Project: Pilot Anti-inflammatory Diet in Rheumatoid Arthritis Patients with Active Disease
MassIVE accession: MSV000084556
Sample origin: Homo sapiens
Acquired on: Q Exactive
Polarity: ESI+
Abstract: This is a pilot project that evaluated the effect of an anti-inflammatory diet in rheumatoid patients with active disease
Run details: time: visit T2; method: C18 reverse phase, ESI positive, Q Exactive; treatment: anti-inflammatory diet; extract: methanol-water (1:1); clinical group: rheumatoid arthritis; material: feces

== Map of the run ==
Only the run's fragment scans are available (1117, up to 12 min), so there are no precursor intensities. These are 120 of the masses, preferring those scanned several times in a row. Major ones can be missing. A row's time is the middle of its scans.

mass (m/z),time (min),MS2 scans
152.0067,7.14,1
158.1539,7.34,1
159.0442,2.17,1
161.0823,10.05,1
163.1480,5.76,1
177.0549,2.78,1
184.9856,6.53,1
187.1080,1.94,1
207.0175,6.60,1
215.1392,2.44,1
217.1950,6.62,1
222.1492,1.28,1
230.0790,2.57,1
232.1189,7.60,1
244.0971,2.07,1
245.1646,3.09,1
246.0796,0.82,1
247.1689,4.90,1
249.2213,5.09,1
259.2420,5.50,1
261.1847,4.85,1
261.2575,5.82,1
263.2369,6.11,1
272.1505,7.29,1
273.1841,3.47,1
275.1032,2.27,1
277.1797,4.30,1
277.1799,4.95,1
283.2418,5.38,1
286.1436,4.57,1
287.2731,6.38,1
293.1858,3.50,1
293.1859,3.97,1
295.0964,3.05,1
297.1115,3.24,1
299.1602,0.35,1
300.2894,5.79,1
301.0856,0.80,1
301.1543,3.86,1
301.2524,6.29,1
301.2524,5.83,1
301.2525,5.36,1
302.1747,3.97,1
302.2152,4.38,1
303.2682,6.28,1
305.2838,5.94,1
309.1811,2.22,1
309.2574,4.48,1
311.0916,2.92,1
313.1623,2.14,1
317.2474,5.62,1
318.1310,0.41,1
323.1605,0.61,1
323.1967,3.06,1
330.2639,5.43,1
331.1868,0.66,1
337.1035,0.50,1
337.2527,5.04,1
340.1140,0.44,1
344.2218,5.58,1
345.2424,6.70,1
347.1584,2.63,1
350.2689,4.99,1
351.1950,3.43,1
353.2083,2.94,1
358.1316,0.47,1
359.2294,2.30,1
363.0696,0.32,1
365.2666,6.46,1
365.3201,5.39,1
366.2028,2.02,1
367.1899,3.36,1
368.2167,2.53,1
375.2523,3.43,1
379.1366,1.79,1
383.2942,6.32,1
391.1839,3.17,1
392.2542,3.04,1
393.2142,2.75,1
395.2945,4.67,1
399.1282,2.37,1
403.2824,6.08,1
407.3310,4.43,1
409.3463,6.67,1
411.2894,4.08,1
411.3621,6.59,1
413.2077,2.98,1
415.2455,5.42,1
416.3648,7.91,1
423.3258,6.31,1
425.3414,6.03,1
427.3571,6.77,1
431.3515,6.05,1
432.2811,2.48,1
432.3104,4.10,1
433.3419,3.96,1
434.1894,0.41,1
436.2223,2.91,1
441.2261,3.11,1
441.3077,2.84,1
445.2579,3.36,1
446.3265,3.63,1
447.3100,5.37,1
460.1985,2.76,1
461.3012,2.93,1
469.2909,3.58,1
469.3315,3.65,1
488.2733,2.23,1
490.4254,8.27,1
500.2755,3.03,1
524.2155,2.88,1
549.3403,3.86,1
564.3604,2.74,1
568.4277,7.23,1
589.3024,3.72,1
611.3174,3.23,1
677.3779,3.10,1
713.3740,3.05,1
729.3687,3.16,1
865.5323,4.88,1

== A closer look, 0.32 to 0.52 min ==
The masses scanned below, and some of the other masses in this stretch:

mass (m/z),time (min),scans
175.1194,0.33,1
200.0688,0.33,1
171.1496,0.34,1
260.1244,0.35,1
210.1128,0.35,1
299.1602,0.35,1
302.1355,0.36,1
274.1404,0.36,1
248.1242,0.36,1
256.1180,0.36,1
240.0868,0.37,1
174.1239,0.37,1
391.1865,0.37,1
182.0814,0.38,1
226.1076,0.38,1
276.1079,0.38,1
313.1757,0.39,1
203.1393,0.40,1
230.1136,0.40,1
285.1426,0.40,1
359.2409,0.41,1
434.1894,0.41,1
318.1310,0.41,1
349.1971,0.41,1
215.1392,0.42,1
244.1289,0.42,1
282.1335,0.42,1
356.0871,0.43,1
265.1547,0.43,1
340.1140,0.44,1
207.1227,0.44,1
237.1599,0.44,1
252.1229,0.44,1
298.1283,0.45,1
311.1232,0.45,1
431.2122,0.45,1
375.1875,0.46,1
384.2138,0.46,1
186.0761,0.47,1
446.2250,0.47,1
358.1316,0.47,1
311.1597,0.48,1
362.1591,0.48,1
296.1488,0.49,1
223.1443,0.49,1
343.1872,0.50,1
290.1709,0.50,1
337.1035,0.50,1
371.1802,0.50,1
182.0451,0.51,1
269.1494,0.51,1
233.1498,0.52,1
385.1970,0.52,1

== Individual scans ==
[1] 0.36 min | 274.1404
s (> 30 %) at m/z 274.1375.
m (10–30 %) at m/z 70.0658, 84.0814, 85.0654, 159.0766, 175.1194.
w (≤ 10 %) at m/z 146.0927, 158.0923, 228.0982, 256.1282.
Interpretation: Precursor loses C2H6O to 228.0982. Fragments with one fitting formula: 159.0766 C6H11N2O3+, 158.0923 C6H12N3O2+, 146.0927 C5H12N3O2+, 85.0654 C5H9O+, 84.0814 C5H10N+, 70.0658 C4H8N+. Often a marker: 84.0814 (lysine or pipecolate immonium), 70.0658 (proline immonium); isomers are possible.

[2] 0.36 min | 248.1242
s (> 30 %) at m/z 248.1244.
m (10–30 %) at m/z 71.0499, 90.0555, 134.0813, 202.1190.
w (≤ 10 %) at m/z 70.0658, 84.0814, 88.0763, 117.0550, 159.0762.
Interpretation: Composition C9H18N3O5+; not identified further. Another ion of the same compound would help confirm this. Estimated probability 0.97.
Assigned peaks: m/z 70.0658 C4H8N+ (C5H10N2O5 lost); m/z 71.0499 C4H7O+ (C5H11N3O4 lost); m/z 84.0814 C5H10N+ (C4H8N2O5 lost); m/z 88.0763 C4H10NO+ (C5H8N2O4 lost); m/z 90.0555 C3H8NO2+ (C6H10N2O3 lost); m/z 117.0550 C5H9O3+ (C4H9N3O2 lost); m/z 134.0813 C5H12NO3+ (C4H6N2O2 lost); m/z 159.0762 C6H11N2O3+ (C3H7NO2 lost); m/z 202.1190 C8H16N3O3+ (CH2O2 lost); m/z 248.1244 precursor

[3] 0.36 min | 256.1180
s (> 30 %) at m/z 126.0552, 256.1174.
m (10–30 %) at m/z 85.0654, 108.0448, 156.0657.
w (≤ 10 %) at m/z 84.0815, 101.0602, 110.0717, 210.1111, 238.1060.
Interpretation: Composition C12H18NO5+; not identified further. Estimated probability 0.99.
Assigned peaks: m/z 84.0815 C5H10N+ (C7H8O5 lost); m/z 85.0654 C5H9O+ (C7H9NO4 lost); m/z 101.0602 C5H9O2+ (C7H9NO3 lost); m/z 108.0448 C6H6NO+ (C6H12O4 lost); m/z 126.0552 C6H8NO2+ (C6H10O3 lost); m/z 156.0657 C7H10NO3+ (C5H8O2 lost); m/z 256.1174 precursor

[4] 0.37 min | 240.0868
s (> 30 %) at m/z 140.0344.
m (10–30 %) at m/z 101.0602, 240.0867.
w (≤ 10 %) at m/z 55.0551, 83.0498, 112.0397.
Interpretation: Ion C11H14NO5+, likely [M+H]+ of C11H13NO5; structure open. Estimated probability 0.95.
Assigned peaks: m/z 55.0551 C4H7+ (C7H7NO5 lost); m/z 83.0498 C5H7O+ (C6H7NO4 lost); m/z 101.0602 C5H9O2+ (C6H5NO3 lost); m/z 112.0397 C5H6NO2+ (C6H8O3 lost); m/z 140.0344 C6H6NO3+ (C5H8O2 lost); m/z 240.0867 precursor

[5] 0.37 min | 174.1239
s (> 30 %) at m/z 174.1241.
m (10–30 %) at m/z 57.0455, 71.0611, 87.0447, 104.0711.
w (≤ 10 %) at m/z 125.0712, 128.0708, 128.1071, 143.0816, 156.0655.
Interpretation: Ion C7H16N3O2+, likely [M+H]+ of C7H15N3O2; structure open. Estimated probability 0.95.
Assigned peaks: m/z 57.0455 C2H5N2+ (C5H11NO2 lost); m/z 71.0611 C3H7N2+ (C4H9NO2 lost); m/z 87.0447 C4H7O2+ (C3H9N3 lost); m/z 104.0711 C4H10NO2+ (C3H6N2 lost); m/z 125.0712 C6H9N2O+; m/z 128.0708 C6H10NO2+ (CH6N2 lost); m/z 143.0816 C6H11N2O2+ (CH5N lost); m/z 174.1241 precursor
Possible structures for C7H15N3O2 [M+H]+ (probability): CN=C(NC)NCCCC(=O)O (in silico) (22%); not listed (78%)

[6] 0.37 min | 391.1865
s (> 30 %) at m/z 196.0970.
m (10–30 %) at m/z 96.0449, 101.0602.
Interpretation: Ion formula probably C20H27N2O6+. Estimated probability 0.51.
Assigned peaks: m/z 96.0449 C5H6NO+; m/z 101.0602 C5H9O2+; m/z 196.0970 C10H14NO3+ (C10H13NO3 lost)

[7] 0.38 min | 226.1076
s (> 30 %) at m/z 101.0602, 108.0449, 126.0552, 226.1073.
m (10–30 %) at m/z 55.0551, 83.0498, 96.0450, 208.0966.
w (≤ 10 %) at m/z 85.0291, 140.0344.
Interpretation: Ion C11H16NO4+, likely [M+H]+ of C11H15NO4; structure open. Estimated probability 0.85.
Assigned peaks: m/z 55.0551 C4H7+ (C7H9NO4 lost); m/z 83.0498 C5H7O+ (C6H9NO3 lost); m/z 85.0291 C4H5O2+ (C7H11NO2 lost); m/z 96.0450 C5H6NO+ (C6H10O3 lost); m/z 101.0602 C5H9O2+ (C6H7NO2 lost); m/z 108.0449 C6H6NO+ (C5H10O3 lost); m/z 126.0552 C6H8NO2+ (C5H8O2 lost); m/z 140.0344 C6H6NO3+ (C5H10O lost); m/z 208.0966 C11H14NO3+ (H2O lost); m/z 226.1073 precursor

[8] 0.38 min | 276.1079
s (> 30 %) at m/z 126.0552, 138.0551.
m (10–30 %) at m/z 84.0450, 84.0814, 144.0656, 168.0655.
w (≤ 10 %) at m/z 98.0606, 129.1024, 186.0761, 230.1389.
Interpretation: Likely N-Acetylmuramic Acid, CC(=O)NC1C(O)OC(CO)C(O)C1OC(C)C(=O)O (C11H19NO8, [M+H-H2O]+). Estimated probability 0.71.
Assigned peaks: m/z 84.0450 C4H6NO+ (C7H12O6 lost); m/z 84.0814 C5H10N+ (C6H8O7 lost); m/z 98.0606 C5H8NO+ (C6H10O6 lost); m/z 126.0552 C6H8NO2+ (C5H10O5 lost); m/z 138.0551 C7H8NO2+ (C4H10O5 lost); m/z 144.0656 C6H10NO3+ (C5H8O4 lost); m/z 168.0655 C8H10NO3+ (C3H8O4 lost); m/z 186.0761 C8H12NO4+ (C3H6O3 lost)
Possible structures (probability): N-Acetylmuramic Acid, CC(=O)NC1C(O)OC(CO)C(O)C1OC(C)C(=O)O as [M+H-H2O]+ (71%); CC(O)=NC1C2OCC(O2)C(O)C1OC(C)C(=O)O as [M+H]+ (17%); not listed (12%)

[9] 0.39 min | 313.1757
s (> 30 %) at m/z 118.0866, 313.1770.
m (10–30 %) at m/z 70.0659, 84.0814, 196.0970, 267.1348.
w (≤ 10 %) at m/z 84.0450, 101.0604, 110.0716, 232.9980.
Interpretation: Ion formula probably C15H25N2O5+. Estimated probability 0.55.
Assigned peaks: m/z 70.0659 C4H8N+; m/z 84.0450 C4H6NO+; m/z 84.0814 C5H10N+; m/z 101.0604 C5H9O2+; m/z 118.0866 C5H12NO2+ (C10H13NO3 lost); m/z 196.0970 C10H14NO3+ (C5H11NO2 lost); m/z 267.1348 C13H19N2O4+ (C2H6O lost); m/z 313.1770 precursor

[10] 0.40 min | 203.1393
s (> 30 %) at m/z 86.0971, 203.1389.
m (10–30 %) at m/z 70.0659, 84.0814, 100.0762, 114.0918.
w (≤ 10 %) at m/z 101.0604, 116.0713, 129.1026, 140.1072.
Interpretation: Composition C9H19N2O3+; not identified further. A better scan would help confirm this. Estimated probability 0.96.
Assigned peaks: m/z 70.0659 C4H8N+ (C5H11NO3 lost); m/z 84.0814 C5H10N+ (C4H9NO3 lost); m/z 86.0971 C5H12N+ (C4H7NO3 lost); m/z 100.0762 C5H10NO+ (C4H9NO2 lost); m/z 101.0604 C5H9O2+ (C4H10N2O lost); m/z 114.0918 C6H12NO+ (C3H7NO2 lost); m/z 116.0713 C5H10NO2+ (C4H9NO lost); m/z 129.1026 C6H13N2O+ (C3H6O2 lost); m/z 140.1072 C8H14NO+ (CH5NO2 lost); m/z 203.1389 precursor

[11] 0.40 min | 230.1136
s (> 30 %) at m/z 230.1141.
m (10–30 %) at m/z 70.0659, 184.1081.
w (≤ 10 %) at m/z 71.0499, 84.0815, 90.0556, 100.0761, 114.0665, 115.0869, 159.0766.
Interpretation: Composition C9H16N3O4+; not identified further. Estimated probability 0.92.
Assigned peaks: m/z 70.0659 C4H8N+ (C5H8N2O4 lost); m/z 71.0499 C4H7O+ (C5H9N3O3 lost); m/z 84.0815 C5H10N+ (C4H6N2O4 lost); m/z 90.0556 C3H8NO2+ (C6H8N2O2 lost); m/z 100.0761 C5H10NO+ (C4H6N2O3 lost); m/z 114.0665 C4H8N3O+ (C5H8O3 lost); m/z 115.0869 C5H11N2O+ (C4H5NO3 lost); m/z 159.0766 C6H11N2O3+ (C3H5NO lost); m/z 184.1081 C8H14N3O2+ (CH2O2 lost); m/z 230.1141 precursor

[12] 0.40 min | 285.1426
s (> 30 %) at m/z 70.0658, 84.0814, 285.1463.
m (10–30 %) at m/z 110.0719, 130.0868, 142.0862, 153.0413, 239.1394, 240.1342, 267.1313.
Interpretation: Fragments with one fitting formula: 142.0862 C7H12NO2+, 130.0868 C6H12NO2+, 110.0719 C5H8N3+, 84.0814 C5H10N+, 70.0658 C4H8N+. Often a marker: 110.0719 (histidine immonium), 84.0814 (lysine or pipecolate immonium), 70.0658 (proline immonium); isomers are possible.

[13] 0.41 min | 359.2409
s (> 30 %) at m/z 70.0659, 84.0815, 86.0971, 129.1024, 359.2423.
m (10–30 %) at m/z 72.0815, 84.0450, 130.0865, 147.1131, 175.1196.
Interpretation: Ion C15H31N6O4+, likely [M+H]+ of C15H30N6O4; structure open. Estimated probability 0.92.
Assigned peaks: m/z 70.0659 C4H8N+; m/z 72.0815 C4H10N+; m/z 84.0450 C4H6NO+; m/z 84.0815 C5H10N+; m/z 86.0971 C5H12N+; m/z 129.1024 C6H13N2O+; m/z 130.0865 C6H12NO2+; m/z 147.1131 C6H15N2O2+; m/z 175.1196 C6H15N4O2+ (C9H16N2O2 lost); m/z 359.2423 precursor
Possible structures for C15H30N6O4 [M+H]+ (probability): Arg-Leu-Ala, CC(C)CC(NC(=O)C(N)CCCN=C(N)N)C(=O)NC(C)C(=O)O (16%); Arg-Ile-Ala, CCC(C)C(NC(=O)C(N)CCCN=C(N)N)C(=O)NC(C)C(=O)O (9%); not listed (75%)

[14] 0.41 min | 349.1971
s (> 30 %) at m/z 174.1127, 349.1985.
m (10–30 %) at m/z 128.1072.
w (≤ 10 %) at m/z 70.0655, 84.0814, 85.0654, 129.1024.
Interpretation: Ion C15H29N2O7+, likely [M+H]+ of C15H28N2O7; structure open. Estimated probability 0.90.
Assigned peaks: m/z 84.0814 C5H10N+; m/z 85.0654 C5H9O+; m/z 128.1072 C7H14NO+; m/z 129.1024 C6H13N2O+; m/z 174.1127 C8H16NO3+ (C7H13NO4 lost); m/z 349.1985 precursor

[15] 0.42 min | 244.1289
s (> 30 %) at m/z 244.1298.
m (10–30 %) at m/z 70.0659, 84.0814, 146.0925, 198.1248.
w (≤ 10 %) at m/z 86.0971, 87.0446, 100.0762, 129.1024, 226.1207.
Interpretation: Ion formula probably C10H18N3O4+. A better scan would help confirm this. Estimated probability 0.76.
Assigned peaks: m/z 70.0659 C4H8N+ (C6H10N2O4 lost); m/z 84.0814 C5H10N+ (C5H8N2O4 lost); m/z 86.0971 C5H12N+ (C5H6N2O4 lost); m/z 87.0446 C4H7O2+ (C6H11N3O2 lost); m/z 100.0762 C5H10NO+ (C5H8N2O3 lost); m/z 129.1024 C6H13N2O+ (C4H5NO3 lost); m/z 146.0925 C5H12N3O2+ (C5H6O2 lost); m/z 198.1248 C9H16N3O2+ (CH2O2 lost); m/z 244.1298 precursor

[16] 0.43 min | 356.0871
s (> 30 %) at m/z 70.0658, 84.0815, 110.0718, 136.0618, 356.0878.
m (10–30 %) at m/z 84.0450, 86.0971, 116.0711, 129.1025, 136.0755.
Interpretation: Fragments with one fitting formula: 136.0618 C5H6N5+, 129.1025 C6H13N2O+, 116.0711 C5H10NO2+, 110.0718 C5H8N3+, 86.0971 C5H12N+, 84.0815 C5H10N+, 84.0450 C4H6NO+, 70.0658 C4H8N+. Often a marker: 136.0618 (protonated adenine), 110.0718 (histidine immonium), 86.0971 (leucine or isoleucine immonium); isomers are possible.

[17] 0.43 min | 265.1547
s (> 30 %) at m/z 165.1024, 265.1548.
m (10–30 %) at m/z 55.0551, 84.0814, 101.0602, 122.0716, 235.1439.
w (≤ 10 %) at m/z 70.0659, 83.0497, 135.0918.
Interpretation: Ion formula probably C14H21N2O3+. A better scan would help confirm this. Estimated probability 0.80.
Assigned peaks: m/z 55.0551 C4H7+; m/z 70.0659 C4H8N+ (C10H13NO3 lost); m/z 83.0497 C5H7O+ (C9H14N2O2 lost); m/z 84.0814 C5H10N+ (C9H11NO3 lost); m/z 101.0602 C5H9O2+ (C9H12N2O lost); m/z 135.0918 C8H11N2+ (C6H10O3 lost); m/z 165.1024 C9H13N2O+ (C5H8O2 lost); m/z 235.1439 C13H19N2O2+ (CH2O lost); m/z 265.1548 precursor

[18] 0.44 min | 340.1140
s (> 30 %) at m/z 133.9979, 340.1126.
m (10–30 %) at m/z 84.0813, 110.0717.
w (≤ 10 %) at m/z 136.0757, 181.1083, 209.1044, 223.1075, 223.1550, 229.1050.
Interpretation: Fragments with one fitting formula: 136.0757 C8H10NO+, 110.0717 C5H8N3+, 84.0813 C5H10N+. Often a marker: 110.0717 (histidine immonium), 84.0813 (lysine or pipecolate immonium); isomers are possible.

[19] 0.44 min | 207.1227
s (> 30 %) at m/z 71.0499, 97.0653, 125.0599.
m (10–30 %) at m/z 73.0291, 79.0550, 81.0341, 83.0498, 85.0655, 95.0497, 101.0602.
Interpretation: Ion C9H19O5+, likely [M+H]+ of C9H18O5; structure open. Estimated probability 0.99. Likely class: Organooxygen compounds.
Assigned peaks: m/z 71.0499 C4H7O+ (C5H12O4 lost); m/z 73.0291 C3H5O2+ (C6H14O3 lost); m/z 79.0550 C6H7+; m/z 81.0341 C5H5O+; m/z 83.0498 C5H7O+; m/z 85.0655 C5H9O+ (C4H10O4 lost); m/z 95.0497 C6H7O+; m/z 97.0653 C6H9O+; m/z 101.0602 C5H9O2+ (C4H10O3 lost); m/z 125.0599 C7H9O2+
Possible structures for C9H18O5 [M+H]+ (probability): 4-methoxy-2-(methoxymethyl)-6-methyloxane-3,5-diol, COCC1OC(C)C(O)C(OC)C1O (10%); 5-methoxy-6-(methoxymethyl)-2-methyloxane-3,4-diol, COCC1OC(C)C(O)C(O)C1OC (7%); 6-(hydroxymethyl)-4,5-dimethoxy-2-methyloxan-3-ol, COC1C(CO)OC(C)C(O)C1OC (4%); not listed (79%)

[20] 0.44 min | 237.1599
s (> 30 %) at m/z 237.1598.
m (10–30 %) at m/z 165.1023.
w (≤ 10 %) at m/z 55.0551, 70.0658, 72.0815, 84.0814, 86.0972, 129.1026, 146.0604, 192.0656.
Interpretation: Ion formula probably C13H21N2O2+. Estimated probability 0.87.
Assigned peaks: m/z 55.0551 C4H7+ (C9H14N2O2 lost); m/z 70.0658 C4H8N+ (C9H13NO2 lost); m/z 72.0815 C4H10N+ (C9H11NO2 lost); m/z 84.0814 C5H10N+ (C8H11NO2 lost); m/z 86.0972 C5H12N+ (C8H9NO2 lost); m/z 129.1026 C6H13N2O+ (C7H8O lost); m/z 165.1023 C9H13N2O+ (C4H8O lost); m/z 237.1598 precursor

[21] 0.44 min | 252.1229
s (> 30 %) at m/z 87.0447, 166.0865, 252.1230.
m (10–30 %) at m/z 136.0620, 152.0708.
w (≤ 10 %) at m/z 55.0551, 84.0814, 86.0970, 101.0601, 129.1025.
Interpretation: Composition C13H18NO4+; not identified further. Estimated probability 0.99.
Assigned peaks: m/z 55.0551 C4H7+ (C9H11NO4 lost); m/z 84.0814 C5H10N+ (C8H8O4 lost); m/z 86.0970 C5H12N+ (C8H6O4 lost); m/z 87.0447 C4H7O2+ (C9H11NO2 lost); m/z 101.0601 C5H9O2+ (C8H9NO2 lost); m/z 152.0708 C8H10NO2+ (C5H8O2 lost); m/z 166.0865 C9H12NO2+ (C4H6O2 lost); m/z 252.1230 precursor

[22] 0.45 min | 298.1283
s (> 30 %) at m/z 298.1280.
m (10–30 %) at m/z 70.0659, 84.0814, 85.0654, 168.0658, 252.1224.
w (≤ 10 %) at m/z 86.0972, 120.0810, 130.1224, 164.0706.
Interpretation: Ion C14H20NO6+, likely [M+H]+ of C14H19NO6; structure open. Estimated probability 0.82.
Assigned peaks: m/z 70.0659 C4H8N+; m/z 84.0814 C5H10N+; m/z 85.0654 C5H9O+; m/z 86.0972 C5H12N+; m/z 120.0810 C8H10N+ (C6H10O6 lost); m/z 130.1224 C7H16NO+ (C7H4O5 lost); m/z 164.0706 C9H10NO2+ (C5H10O4 lost); m/z 168.0658 C8H10NO3+ (C6H10O3 lost); m/z 298.1280 precursor

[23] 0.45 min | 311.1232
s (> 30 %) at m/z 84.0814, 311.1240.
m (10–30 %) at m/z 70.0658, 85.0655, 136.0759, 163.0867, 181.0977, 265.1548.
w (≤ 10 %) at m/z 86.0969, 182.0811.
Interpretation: Ion formula probably C14H19N2O6+. Estimated probability 0.80.
Assigned peaks: m/z 70.0658 C4H8N+; m/z 84.0814 C5H10N+; m/z 85.0655 C5H9O+; m/z 86.0969 C5H12N+; m/z 136.0759 C8H10NO+ (C6H9NO5 lost); m/z 163.0867 C9H11N2O+ (C5H8O5 lost); m/z 181.0977 C9H13N2O2+ (C5H6O4 lost); m/z 182.0811 C9H12NO3+ (C5H7NO3 lost); m/z 311.1240 precursor

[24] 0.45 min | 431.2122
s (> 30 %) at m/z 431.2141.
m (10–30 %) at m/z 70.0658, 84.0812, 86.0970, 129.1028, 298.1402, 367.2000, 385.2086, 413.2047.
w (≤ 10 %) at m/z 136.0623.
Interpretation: Precursor loses CH2O2 to 385.2086. Fragments with one fitting formula: 136.0623 C5H6N5+, 129.1028 C6H13N2O+, 86.0970 C5H12N+, 84.0812 C5H10N+, 70.0658 C4H8N+. Often a marker: 136.0623 (protonated adenine), 86.0970 (leucine or isoleucine immonium), 84.0812 (lysine or pipecolate immonium); isomers are possible.

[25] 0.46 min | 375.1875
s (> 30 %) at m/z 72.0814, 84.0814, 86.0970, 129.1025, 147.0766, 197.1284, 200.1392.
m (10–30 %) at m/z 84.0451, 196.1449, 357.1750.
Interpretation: [M+H]+ of C15H26N4O7; a weak lead is Asp-Leu-Gln, CC(C)CC(NC(=O)C(N)CC(=O)O)C(=O)NC(CCC(N)=O)C(=O)O or something close to it. Estimated probability 0.51.
Assigned peaks: m/z 72.0814 C4H10N+; m/z 84.0451 C4H6NO+; m/z 84.0814 C5H10N+; m/z 86.0970 C5H12N+; m/z 129.1025 C6H13N2O+; m/z 147.0766 C5H11N2O3+; m/z 196.1449 C10H18N3O+ (C5H9NO6 lost); m/z 197.1284 C10H17N2O2+ (C5H10N2O5 lost); m/z 200.1392 C9H18N3O2+ (C6H9NO5 lost)

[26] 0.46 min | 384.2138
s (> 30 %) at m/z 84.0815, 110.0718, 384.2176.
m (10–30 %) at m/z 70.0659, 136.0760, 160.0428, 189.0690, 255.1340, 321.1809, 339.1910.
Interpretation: Fragments with one fitting formula: 136.0760 C8H10NO+, 110.0718 C5H8N3+, 84.0815 C5H10N+. Often a marker: 136.0760 (tyrosine immonium), 110.0718 (histidine immonium), 84.0815 (lysine or pipecolate immonium); isomers are possible.

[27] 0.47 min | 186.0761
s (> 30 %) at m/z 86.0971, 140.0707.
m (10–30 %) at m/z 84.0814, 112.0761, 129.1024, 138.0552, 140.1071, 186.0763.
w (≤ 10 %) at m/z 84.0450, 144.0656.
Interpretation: Composition C8H12NO4+; not identified further. A better scan would help confirm this. Estimated probability 0.98.
Assigned peaks: m/z 84.0450 C4H6NO+ (C4H6O3 lost); m/z 84.0814 C5H10N+ (C3H2O4 lost); m/z 86.0971 C5H12N+ (C3O4 lost); m/z 112.0761 C6H10NO+ (C2H2O3 lost); m/z 138.0552 C7H8NO2+ (CH4O2 lost); m/z 140.0707 C7H10NO2+ (CH2O2 lost); m/z 144.0656 C6H10NO3+ (C2H2O lost); m/z 186.0763 precursor

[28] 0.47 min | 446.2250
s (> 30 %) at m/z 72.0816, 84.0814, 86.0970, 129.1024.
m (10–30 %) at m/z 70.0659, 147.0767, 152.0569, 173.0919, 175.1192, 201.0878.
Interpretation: Ion C18H32N5O8+, likely [M+H]+ of C18H31N5O8; structure open. Estimated probability 0.74.
Assigned peaks: m/z 70.0659 C4H8N+; m/z 72.0816 C4H10N+; m/z 84.0814 C5H10N+; m/z 86.0970 C5H12N+; m/z 129.1024 C6H13N2O+; m/z 147.0767 C5H11N2O3+; m/z 152.0569 C5H6N5O+; m/z 173.0919 C7H13N2O3+; m/z 175.1192 C6H15N4O2+; m/z 201.0878 C8H13N2O4+

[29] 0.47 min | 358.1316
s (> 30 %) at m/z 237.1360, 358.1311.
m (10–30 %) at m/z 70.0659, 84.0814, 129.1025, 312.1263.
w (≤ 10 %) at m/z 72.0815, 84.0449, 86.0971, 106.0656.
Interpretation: Precursor loses CH2O2 to 312.1263. Fragments with one fitting formula: 129.1025 C6H13N2O+, 106.0656 C7H8N+, 86.0971 C5H12N+, 84.0814 C5H10N+, 84.0449 C4H6NO+, 72.0815 C4H10N+. Often a marker: 86.0971 (leucine or isoleucine immonium), 84.0814 (lysine or pipecolate immonium), 84.0449 (glutamate or glutamine fragment); isomers are possible. Ranked ion formulas (unconfirmed): C18H21N3O3P+, score 0.12.

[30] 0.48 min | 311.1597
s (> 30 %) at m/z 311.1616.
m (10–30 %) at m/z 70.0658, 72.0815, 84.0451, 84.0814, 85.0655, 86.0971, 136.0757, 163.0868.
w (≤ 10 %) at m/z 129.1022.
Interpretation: Ion C15H23N2O5+, likely [M+H]+ of C15H22N2O5; structure open. Estimated probability 0.70.
Assigned peaks: m/z 70.0658 C4H8N+; m/z 72.0815 C4H10N+; m/z 84.0451 C4H6NO+; m/z 84.0814 C5H10N+; m/z 85.0655 C5H9O+; m/z 86.0971 C5H12N+; m/z 129.1022 C6H13N2O+ (C9H10O4 lost); m/z 136.0757 C8H10NO+ (C7H13NO4 lost); m/z 163.0868 C9H11N2O+ (C6H12O4 lost); m/z 311.1616 precursor

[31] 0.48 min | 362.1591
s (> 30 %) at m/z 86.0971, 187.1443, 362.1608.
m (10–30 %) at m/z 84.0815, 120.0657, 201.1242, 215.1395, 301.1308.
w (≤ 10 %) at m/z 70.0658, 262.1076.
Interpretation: Fragments with one fitting formula: 120.0657 C4H10NO3+, 86.0971 C5H12N+, 84.0815 C5H10N+, 70.0658 C4H8N+. Often a marker: 86.0971 (leucine or isoleucine immonium), 84.0815 (lysine or pipecolate immonium), 70.0658 (proline immonium); isomers are possible.

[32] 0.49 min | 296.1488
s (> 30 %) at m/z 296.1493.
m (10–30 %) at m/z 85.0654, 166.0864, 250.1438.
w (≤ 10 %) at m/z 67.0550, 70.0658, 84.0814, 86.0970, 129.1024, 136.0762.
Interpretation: Level 4: C15H21NO5 | [M+H]+.
Assigned peaks: m/z 67.0550 C5H7+; m/z 70.0658 C4H8N+; m/z 84.0814 C5H10N+; m/z 85.0654 C5H9O+; m/z 86.0970 C5H12N+; m/z 136.0762 C8H10NO+ (C7H12O4 lost); m/z 166.0864 C9H12NO2+ (C6H10O3 lost); m/z 250.1438 C14H20NO3+ (CH2O2 lost); m/z 296.1493 precursor

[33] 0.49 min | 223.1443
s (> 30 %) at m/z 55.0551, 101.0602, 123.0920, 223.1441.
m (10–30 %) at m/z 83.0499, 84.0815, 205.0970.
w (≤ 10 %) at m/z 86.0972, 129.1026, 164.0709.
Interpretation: Composition C12H19N2O2+; not identified further. A better scan would help confirm this. Estimated probability 0.93.
Assigned peaks: m/z 55.0551 C4H7+ (C8H12N2O2 lost); m/z 83.0499 C5H7O+ (C7H12N2O lost); m/z 84.0815 C5H10N+ (C7H9NO2 lost); m/z 86.0972 C5H12N+ (C7H7NO2 lost); m/z 101.0602 C5H9O2+ (C7H10N2 lost); m/z 123.0920 C7H11N2+ (C5H8O2 lost); m/z 129.1026 C6H13N2O+ (C6H6O lost); m/z 164.0709 C9H10NO2+ (C3H9N lost); m/z 223.1441 precursor

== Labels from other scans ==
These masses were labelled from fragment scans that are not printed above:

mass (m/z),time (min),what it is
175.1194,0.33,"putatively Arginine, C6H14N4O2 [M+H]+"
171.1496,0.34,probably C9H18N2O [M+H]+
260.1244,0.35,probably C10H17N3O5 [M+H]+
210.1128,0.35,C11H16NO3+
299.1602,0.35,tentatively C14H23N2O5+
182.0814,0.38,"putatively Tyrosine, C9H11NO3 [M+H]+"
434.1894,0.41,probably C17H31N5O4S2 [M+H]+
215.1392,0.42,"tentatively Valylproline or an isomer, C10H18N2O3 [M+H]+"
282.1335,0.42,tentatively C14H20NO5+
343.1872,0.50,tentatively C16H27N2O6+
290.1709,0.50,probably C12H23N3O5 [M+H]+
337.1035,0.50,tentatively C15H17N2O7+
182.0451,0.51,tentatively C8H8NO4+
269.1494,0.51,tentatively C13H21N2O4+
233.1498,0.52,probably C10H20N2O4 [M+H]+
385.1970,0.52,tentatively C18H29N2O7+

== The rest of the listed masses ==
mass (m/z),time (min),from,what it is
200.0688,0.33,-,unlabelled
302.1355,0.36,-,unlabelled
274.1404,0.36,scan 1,unlabelled
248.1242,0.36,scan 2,probably C9H18N3O5+
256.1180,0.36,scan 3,C12H18NO5+
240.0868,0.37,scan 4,probably C11H13NO5 [M+H]+
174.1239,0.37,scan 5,probably C7H15N3O2 [M+H]+
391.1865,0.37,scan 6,tentatively C20H27N2O6+
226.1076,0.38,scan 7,probably C11H15NO4 [M+H]+
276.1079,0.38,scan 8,"likely N-Acetylmuramic Acid, C11H19NO8 [M+H-H2O]+"
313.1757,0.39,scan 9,tentatively C15H25N2O5+
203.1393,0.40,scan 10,probably C9H19N2O3+
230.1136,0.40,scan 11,C9H16N3O4+
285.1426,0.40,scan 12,unlabelled
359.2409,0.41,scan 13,probably C15H30N6O4 [M+H]+
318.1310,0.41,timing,probably [M+Na]+ of the molecule that gives 296.1488 (C15H21NO5)
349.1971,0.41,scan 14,probably C15H28N2O7 [M+H]+
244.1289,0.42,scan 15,tentatively C10H18N3O4+
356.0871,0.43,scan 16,unlabelled
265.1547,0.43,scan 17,tentatively C14H21N2O3+
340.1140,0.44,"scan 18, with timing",probably [M+2Na-H]+ of the molecule that gives 296.1488 (C15H21NO5)
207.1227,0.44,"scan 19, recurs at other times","probably C9H18O5 [M+H]+ (perhaps background, or a peak's tail)"
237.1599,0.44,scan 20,tentatively C13H21N2O2+
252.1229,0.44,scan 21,C13H18NO4+
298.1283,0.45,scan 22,probably C14H19NO6 [M+H]+
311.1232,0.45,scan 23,tentatively C14H19N2O6+
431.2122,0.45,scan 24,unlabelled
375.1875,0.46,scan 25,"tentatively Asp-Leu-Gln or an isomer, C15H26N4O7 [M+H]+"
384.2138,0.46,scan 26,unlabelled
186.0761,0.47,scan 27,probably C8H12NO4+
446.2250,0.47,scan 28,probably C18H31N5O8 [M+H]+
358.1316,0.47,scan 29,unlabelled
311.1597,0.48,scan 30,probably C15H22N2O5 [M+H]+
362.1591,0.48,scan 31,unlabelled
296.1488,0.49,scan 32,probably C15H21NO5 [M+H]+
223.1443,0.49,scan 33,probably C12H19N2O2+
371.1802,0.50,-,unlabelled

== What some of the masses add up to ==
- At 0.49 min, 3 masses probably come from one molecule, C15H21NO5: 296.1488 [M+H]+, 318.1310 [M+Na]+ and 340.1140 [M+2Na-H]+.